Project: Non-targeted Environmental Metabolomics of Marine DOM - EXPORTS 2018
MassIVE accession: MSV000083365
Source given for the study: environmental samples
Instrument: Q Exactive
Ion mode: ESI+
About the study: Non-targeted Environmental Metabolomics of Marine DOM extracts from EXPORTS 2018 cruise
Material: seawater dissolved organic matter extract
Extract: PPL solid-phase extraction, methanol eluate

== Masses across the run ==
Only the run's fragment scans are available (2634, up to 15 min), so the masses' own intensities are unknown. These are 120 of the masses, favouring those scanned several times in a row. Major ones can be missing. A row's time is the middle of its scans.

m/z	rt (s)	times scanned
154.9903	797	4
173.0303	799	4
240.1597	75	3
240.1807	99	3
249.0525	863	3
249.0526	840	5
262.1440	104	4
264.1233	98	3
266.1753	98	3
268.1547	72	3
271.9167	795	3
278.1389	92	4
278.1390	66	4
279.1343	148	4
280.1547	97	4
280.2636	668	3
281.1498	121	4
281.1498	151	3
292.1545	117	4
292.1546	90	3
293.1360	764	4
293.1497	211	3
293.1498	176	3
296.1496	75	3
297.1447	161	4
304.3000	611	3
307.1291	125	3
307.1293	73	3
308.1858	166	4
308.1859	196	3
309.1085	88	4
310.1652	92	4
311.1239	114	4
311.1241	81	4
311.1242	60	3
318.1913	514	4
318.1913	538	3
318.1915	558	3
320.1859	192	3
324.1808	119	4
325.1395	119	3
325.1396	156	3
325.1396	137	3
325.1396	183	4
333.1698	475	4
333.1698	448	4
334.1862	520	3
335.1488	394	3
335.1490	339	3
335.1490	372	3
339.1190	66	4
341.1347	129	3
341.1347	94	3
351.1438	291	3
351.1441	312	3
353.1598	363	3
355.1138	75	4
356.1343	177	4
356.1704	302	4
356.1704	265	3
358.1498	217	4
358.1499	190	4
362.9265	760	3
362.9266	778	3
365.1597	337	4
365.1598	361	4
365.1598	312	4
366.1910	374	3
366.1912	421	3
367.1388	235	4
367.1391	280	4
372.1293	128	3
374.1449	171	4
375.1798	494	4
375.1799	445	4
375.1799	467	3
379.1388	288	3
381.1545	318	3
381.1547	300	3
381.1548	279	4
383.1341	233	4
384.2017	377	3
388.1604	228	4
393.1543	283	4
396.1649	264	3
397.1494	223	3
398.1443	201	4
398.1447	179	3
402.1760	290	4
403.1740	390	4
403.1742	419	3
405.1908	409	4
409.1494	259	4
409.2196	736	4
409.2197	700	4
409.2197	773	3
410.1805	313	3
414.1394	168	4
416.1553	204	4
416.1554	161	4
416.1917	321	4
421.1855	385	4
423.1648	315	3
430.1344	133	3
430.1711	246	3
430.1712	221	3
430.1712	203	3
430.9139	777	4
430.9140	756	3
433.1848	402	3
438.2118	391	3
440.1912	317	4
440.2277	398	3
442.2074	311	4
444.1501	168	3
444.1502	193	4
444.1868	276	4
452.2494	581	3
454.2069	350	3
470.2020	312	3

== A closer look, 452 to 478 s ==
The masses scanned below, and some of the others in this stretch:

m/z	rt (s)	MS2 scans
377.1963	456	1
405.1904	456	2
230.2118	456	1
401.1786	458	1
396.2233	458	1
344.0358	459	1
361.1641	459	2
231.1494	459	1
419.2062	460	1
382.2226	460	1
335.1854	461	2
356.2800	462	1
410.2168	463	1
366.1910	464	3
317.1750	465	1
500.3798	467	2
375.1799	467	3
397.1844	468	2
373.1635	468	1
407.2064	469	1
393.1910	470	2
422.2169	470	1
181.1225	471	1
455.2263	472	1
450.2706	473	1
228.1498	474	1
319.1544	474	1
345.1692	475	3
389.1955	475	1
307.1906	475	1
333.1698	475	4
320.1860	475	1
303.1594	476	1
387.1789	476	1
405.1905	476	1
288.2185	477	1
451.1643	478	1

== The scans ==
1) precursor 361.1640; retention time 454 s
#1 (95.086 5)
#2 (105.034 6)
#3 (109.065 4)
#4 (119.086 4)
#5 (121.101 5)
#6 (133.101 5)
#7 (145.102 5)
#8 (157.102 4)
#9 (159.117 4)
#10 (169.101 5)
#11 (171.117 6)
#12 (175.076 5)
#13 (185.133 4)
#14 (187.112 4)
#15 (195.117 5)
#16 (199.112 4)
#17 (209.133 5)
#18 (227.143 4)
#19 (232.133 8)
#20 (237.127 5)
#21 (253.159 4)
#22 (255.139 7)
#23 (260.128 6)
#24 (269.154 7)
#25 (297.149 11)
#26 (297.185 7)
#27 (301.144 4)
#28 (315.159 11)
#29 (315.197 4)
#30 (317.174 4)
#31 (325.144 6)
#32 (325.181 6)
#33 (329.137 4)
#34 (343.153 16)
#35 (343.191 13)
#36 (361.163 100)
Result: Mass differences fit H2O to 343.153, 2 H2O to 325.144, CH2O2 to 315.159, CH2O2 + H2O to 297.149. Likely formula C20H24O6 ([M+H]+, ion C20H25O6+).

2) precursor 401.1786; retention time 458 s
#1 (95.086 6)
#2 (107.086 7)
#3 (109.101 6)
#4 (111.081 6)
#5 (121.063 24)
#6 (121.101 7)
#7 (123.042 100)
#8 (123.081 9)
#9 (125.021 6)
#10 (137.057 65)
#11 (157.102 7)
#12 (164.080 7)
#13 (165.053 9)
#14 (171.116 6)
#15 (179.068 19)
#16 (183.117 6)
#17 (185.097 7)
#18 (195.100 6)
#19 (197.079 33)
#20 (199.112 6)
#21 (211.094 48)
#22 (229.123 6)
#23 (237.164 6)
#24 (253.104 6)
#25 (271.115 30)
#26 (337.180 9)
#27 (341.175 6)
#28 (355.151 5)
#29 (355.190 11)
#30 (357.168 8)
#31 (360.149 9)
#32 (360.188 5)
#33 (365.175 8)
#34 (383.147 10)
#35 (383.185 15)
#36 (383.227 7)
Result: Likely formula C17H30O9 ([M+Na]+, ion C17H30NaO9+). This scan alone may not settle the call.

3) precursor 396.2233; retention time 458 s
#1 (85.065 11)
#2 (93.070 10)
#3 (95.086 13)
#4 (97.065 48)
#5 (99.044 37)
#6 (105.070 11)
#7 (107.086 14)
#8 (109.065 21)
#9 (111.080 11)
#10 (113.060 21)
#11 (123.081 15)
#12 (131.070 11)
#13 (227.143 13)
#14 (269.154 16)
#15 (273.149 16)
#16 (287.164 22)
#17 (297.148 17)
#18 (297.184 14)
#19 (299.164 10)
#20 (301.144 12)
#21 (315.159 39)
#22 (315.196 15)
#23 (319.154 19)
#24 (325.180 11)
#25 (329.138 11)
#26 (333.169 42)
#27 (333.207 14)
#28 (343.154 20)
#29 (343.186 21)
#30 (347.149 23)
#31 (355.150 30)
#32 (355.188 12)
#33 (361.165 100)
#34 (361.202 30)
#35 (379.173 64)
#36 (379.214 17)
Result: Best ion formula, uncertain: C17H34NO9+. This ion alone may not settle the call. Some main peaks are unassigned, so the spectrum may be mixed.

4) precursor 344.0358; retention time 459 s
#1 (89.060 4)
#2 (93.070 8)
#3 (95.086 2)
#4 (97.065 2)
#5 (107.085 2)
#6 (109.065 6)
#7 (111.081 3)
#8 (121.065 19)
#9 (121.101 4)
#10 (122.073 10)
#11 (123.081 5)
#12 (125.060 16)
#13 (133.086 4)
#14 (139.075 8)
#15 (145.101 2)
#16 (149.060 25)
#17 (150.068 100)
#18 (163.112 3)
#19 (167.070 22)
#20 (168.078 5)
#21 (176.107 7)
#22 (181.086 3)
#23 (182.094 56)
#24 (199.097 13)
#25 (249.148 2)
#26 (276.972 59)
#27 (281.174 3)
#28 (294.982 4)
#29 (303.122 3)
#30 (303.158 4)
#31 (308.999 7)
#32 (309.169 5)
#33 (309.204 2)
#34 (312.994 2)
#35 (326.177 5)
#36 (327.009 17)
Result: Mass differences fit NH3 to 327.009. Fragments with one fitting formula: 125.060 C7H9O2+, 121.065 C8H9O+, 109.065 C7H9O+, 93.070 C7H9+. Tentative formulas, best first: C14H15ClNO5S+, score 0.16.

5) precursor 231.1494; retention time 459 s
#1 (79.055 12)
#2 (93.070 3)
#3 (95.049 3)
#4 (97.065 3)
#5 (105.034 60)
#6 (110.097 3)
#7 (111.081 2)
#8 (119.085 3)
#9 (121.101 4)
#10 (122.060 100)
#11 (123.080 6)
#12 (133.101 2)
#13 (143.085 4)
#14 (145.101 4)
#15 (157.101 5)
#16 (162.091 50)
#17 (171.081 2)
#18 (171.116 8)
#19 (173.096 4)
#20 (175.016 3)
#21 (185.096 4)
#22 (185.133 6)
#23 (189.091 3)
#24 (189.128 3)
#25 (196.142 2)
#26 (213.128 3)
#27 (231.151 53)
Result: Fragments with one fitting formula: 171.116 C13H15+, 122.060 C7H8NO+, 79.055 C6H7+. Tentative formulas, best first: C14H19N2O+, score 0.75. The first would be C14H18N2O as [M+H]+.

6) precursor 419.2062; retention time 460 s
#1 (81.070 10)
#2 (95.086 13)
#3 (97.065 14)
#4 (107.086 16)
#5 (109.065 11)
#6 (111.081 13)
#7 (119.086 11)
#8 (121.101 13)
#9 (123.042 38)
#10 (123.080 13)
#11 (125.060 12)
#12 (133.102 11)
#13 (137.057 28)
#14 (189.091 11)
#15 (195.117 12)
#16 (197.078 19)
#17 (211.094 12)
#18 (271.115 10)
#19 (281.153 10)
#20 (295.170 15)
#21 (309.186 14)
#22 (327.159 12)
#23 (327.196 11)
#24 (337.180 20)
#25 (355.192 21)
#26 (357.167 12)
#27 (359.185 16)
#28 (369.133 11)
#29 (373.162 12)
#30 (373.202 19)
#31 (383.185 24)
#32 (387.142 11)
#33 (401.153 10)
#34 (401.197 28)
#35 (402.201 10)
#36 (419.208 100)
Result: Mass differences fit H2O to 401.197, 2 H2O to 383.185, CH2O2 to 373.202, C2H4O2 to 359.185. Best ion formula, uncertain: C23H31O7+.

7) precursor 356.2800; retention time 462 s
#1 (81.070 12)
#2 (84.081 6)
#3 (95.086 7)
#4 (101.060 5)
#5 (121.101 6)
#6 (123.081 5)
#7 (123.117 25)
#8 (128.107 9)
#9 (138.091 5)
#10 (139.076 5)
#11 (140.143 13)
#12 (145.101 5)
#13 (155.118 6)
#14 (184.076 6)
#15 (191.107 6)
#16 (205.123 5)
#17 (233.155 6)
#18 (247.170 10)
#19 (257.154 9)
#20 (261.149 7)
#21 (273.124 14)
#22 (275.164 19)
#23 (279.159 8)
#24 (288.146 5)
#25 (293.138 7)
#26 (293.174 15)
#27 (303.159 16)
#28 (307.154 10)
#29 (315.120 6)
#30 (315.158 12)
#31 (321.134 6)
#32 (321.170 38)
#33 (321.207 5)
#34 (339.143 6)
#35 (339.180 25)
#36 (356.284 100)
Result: Fragments with one fitting formula: 140.143 C9H18N+, 128.107 C7H14NO+, 123.117 C9H15+, 95.086 C7H11+, 81.070 C6H9+.

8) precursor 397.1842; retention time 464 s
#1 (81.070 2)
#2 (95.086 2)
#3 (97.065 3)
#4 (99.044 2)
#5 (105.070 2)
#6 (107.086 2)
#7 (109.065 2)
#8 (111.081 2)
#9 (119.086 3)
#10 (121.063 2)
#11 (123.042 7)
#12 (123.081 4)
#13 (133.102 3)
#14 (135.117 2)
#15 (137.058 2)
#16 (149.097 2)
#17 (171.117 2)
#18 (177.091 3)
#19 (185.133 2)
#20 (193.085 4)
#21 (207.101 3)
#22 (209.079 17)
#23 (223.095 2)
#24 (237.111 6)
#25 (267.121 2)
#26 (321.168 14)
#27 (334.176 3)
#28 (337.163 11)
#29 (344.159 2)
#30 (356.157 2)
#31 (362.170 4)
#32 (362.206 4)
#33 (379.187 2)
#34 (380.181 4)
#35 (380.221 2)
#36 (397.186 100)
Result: Mass differences fit C2H4O2 to 337.163. Fragments with one fitting formula: 133.102 C10H13+, 119.086 C9H11+, 109.065 C7H9O+, 105.070 C8H9+, 99.044 C5H7O2+.

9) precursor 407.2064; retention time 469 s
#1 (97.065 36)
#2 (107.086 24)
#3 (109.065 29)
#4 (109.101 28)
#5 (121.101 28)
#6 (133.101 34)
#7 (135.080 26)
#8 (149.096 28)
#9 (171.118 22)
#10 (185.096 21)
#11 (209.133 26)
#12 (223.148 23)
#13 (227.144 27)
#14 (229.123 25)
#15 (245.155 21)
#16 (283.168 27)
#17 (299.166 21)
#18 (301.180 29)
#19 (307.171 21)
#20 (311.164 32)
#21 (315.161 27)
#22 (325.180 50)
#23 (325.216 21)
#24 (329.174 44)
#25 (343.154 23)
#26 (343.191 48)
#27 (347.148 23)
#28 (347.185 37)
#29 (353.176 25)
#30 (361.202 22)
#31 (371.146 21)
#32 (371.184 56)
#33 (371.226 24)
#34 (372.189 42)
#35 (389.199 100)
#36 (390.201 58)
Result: Mass differences fit 2 H2O to 371.184, C2H4O2 to 347.185, CH2O2 + H2O to 343.191, C6H12O6 to 227.144. Fragments with one fitting formula: 133.101 C10H13+, 121.101 C9H13+, 109.101 C8H13+, 109.065 C7H9O+, 97.065 C6H9O+.

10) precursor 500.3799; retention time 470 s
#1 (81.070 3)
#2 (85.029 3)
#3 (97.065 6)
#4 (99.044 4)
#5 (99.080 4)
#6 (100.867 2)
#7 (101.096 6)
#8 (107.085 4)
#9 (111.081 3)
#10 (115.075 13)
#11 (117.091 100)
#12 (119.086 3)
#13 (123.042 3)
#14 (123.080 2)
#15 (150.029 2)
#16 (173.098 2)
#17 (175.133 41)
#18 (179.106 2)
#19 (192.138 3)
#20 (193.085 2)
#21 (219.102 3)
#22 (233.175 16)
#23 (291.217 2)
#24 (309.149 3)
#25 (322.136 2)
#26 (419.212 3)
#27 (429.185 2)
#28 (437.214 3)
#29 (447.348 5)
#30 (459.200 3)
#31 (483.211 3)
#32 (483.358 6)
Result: [M+NH4]+ of C24H50O9, probably PPG (8), CC(O)COC(C)COC(C)COC(C)COC(C)COC(C)COC(C)COC(C)CO. Likely class: Organooxygen compounds.
Candidates for C24H50O9 [M+NH4]+, with the chance of each:
PPG (8), CC(O)COC(C)COC(C)COC(C)COC(C)COC(C)COC(C)COC(C)CO (0.75)
OCCCOCCCOCCCOCCCOCCCOCCCOCCCOCCCO (0.05)
CC(O)COC(C)COC(C)COC(C)COCC(C)OCC(C)OCC(C)OCC(C)O (0.04)
not listed (0.16)

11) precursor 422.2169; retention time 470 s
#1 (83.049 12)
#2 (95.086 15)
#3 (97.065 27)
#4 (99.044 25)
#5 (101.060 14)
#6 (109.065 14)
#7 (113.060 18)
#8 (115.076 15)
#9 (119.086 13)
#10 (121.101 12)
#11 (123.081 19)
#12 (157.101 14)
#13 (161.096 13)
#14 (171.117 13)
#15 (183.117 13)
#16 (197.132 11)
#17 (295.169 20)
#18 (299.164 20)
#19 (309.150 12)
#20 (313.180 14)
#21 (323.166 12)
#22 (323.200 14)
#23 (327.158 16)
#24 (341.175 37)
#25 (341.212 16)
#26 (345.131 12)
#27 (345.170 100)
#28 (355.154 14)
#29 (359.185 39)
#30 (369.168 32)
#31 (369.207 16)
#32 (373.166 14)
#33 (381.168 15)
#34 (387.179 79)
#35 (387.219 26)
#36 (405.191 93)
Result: Mass differences fit NH3 to 405.191. Likely formula C22H28O7 ([M+NH4]+, ion C22H32NO7+).

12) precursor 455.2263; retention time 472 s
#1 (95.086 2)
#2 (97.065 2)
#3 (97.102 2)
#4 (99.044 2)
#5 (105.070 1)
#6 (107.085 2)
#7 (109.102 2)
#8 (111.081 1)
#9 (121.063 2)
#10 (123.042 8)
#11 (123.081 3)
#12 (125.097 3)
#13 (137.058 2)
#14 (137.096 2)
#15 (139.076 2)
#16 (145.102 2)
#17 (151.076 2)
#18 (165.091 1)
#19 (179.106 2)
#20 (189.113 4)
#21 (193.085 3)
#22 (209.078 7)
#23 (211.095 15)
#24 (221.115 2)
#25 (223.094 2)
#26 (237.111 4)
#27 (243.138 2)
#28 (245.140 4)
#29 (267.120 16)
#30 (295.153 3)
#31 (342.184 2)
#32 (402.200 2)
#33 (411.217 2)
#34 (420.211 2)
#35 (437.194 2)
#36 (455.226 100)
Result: Likely formula C21H36O9 ([M+Na]+, ion C21H36NaO9+).

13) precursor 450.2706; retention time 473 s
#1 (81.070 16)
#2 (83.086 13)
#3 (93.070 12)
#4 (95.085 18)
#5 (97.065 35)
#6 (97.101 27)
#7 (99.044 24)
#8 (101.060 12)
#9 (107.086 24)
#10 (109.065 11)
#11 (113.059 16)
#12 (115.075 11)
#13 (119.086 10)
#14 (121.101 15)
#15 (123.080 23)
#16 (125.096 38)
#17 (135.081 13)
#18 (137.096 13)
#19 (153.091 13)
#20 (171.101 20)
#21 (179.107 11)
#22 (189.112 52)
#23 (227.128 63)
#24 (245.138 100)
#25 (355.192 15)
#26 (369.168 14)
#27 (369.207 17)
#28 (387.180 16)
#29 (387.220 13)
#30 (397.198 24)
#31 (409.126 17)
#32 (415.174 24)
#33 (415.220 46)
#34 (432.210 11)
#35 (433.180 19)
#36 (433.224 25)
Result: Likely formula C21H36O9 ([M+NH4]+, ion C21H40NO9+).

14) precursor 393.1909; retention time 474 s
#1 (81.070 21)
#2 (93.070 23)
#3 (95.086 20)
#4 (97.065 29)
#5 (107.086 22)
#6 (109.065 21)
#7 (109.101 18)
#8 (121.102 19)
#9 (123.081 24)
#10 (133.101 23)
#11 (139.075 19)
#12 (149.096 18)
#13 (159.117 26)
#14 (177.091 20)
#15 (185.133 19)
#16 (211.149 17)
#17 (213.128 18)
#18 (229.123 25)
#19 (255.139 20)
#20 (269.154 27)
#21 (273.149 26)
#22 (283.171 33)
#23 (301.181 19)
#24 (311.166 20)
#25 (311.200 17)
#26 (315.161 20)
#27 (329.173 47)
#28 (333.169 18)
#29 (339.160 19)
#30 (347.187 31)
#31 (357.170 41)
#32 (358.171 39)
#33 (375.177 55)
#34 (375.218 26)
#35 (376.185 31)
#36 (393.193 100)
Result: Mass differences fit 2 H2O to 357.170, 3 H2O to 339.160, C2H4O2 to 333.169, C6H12O6 to 213.128. Likely formula C21H28O7 ([M+H]+, ion C21H29O7+).

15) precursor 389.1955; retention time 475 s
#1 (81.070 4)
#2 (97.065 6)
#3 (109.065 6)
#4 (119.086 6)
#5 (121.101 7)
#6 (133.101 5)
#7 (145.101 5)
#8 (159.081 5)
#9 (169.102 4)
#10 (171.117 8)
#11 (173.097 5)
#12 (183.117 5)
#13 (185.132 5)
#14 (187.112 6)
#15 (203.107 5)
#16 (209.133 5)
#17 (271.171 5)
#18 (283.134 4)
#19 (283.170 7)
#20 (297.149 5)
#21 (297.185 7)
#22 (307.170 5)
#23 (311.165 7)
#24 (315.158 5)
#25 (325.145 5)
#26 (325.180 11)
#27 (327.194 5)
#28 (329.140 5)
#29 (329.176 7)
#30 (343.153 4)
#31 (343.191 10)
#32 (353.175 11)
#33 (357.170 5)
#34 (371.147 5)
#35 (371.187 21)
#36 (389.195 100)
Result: Mass differences fit 2 H2O to 353.175, CH2O2 to 343.191, C2H4O2 to 329.176, CH2O2 + H2O to 325.180. The ion is C22H29O6+.

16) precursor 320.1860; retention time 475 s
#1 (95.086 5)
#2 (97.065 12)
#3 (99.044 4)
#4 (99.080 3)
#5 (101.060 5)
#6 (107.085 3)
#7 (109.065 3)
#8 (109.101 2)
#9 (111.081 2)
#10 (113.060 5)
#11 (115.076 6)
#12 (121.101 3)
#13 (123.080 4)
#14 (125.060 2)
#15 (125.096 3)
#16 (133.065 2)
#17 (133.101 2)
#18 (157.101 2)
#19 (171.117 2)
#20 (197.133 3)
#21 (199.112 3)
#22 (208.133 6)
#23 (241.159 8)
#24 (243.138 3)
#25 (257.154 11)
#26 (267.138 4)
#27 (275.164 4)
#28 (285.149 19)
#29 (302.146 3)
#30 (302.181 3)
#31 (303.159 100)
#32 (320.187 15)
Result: Likely formula C18H22O4 ([M+NH4]+, ion C18H26NO4+).

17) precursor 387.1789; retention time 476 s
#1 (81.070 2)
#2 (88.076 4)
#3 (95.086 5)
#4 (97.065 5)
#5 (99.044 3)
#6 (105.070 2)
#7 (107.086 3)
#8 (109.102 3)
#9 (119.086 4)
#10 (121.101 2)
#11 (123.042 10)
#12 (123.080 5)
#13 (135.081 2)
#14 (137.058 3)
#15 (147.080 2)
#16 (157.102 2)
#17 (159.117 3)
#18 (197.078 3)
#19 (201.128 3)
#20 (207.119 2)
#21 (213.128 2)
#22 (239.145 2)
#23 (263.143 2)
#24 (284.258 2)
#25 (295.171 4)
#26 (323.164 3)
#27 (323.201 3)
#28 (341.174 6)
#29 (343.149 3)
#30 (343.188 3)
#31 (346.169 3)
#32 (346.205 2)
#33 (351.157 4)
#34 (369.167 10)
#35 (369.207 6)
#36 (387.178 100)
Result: Mass differences fit H2O to 369.167, 2 H2O to 351.157, CO2 to 343.188, CH2O2 to 341.174. Likely formula C20H28O6 ([M+Na]+, ion C20H28NaO6+). This scan alone may not settle the call.

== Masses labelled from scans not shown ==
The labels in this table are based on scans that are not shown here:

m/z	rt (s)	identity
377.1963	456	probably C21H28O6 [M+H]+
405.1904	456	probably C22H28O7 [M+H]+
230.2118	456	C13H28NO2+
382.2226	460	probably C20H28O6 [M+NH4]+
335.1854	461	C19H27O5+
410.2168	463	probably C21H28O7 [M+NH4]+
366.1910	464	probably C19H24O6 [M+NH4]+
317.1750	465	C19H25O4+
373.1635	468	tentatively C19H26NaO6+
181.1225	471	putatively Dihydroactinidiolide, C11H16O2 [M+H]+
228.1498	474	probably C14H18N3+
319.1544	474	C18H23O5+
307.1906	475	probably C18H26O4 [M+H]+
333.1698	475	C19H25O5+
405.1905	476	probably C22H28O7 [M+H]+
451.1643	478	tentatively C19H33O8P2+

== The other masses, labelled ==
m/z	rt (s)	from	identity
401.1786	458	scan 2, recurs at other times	probably C17H30O9 [M+Na]+ (perhaps background, or a peak's tail)
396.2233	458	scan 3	tentatively C17H34NO9+ (the spectrum may be mixed)
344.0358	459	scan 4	not assigned
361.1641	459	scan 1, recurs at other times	probably C20H24O6 [M+H]+ (perhaps background, or a peak's tail)
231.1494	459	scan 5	not assigned
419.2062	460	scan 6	tentatively C23H31O7+
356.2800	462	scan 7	not assigned
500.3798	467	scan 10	likely PPG (8), C24H50O9 [M+NH4]+, usually a lab contaminant
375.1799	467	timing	probably [M+H-H2O]+ of the molecule that gives 393.1910 (C21H28O7)
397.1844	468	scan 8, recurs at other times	not assigned (perhaps background, or a peak's tail)
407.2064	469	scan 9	not assigned
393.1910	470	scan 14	probably C21H28O7 [M+H]+
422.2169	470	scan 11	probably C22H28O7 [M+NH4]+
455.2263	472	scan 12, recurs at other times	probably C21H36O9 [M+Na]+ (perhaps background, or a peak's tail)
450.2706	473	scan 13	probably C21H36O9 [M+NH4]+
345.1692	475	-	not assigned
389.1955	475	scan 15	C22H29O6+
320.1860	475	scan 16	probably C18H22O4 [M+NH4]+
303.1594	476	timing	probably [M+H]+ of the molecule that gives 320.1860 (C18H22O4)
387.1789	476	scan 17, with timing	probably C20H28O6 [M+Na]+, though it may just be [M+H-H2O]+ of the molecule that gives 405.1905 (C22H28O7)
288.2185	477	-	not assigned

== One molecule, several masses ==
- At 470 s, 2 masses probably come from one molecule, C21H28O7: 393.1910 [M+H]+ and 375.1799 [M+H-H2O]+.
- At 475 s, 2 masses probably come from one molecule, C18H22O4: 320.1860 [M+NH4]+ and 303.1594 [M+H]+.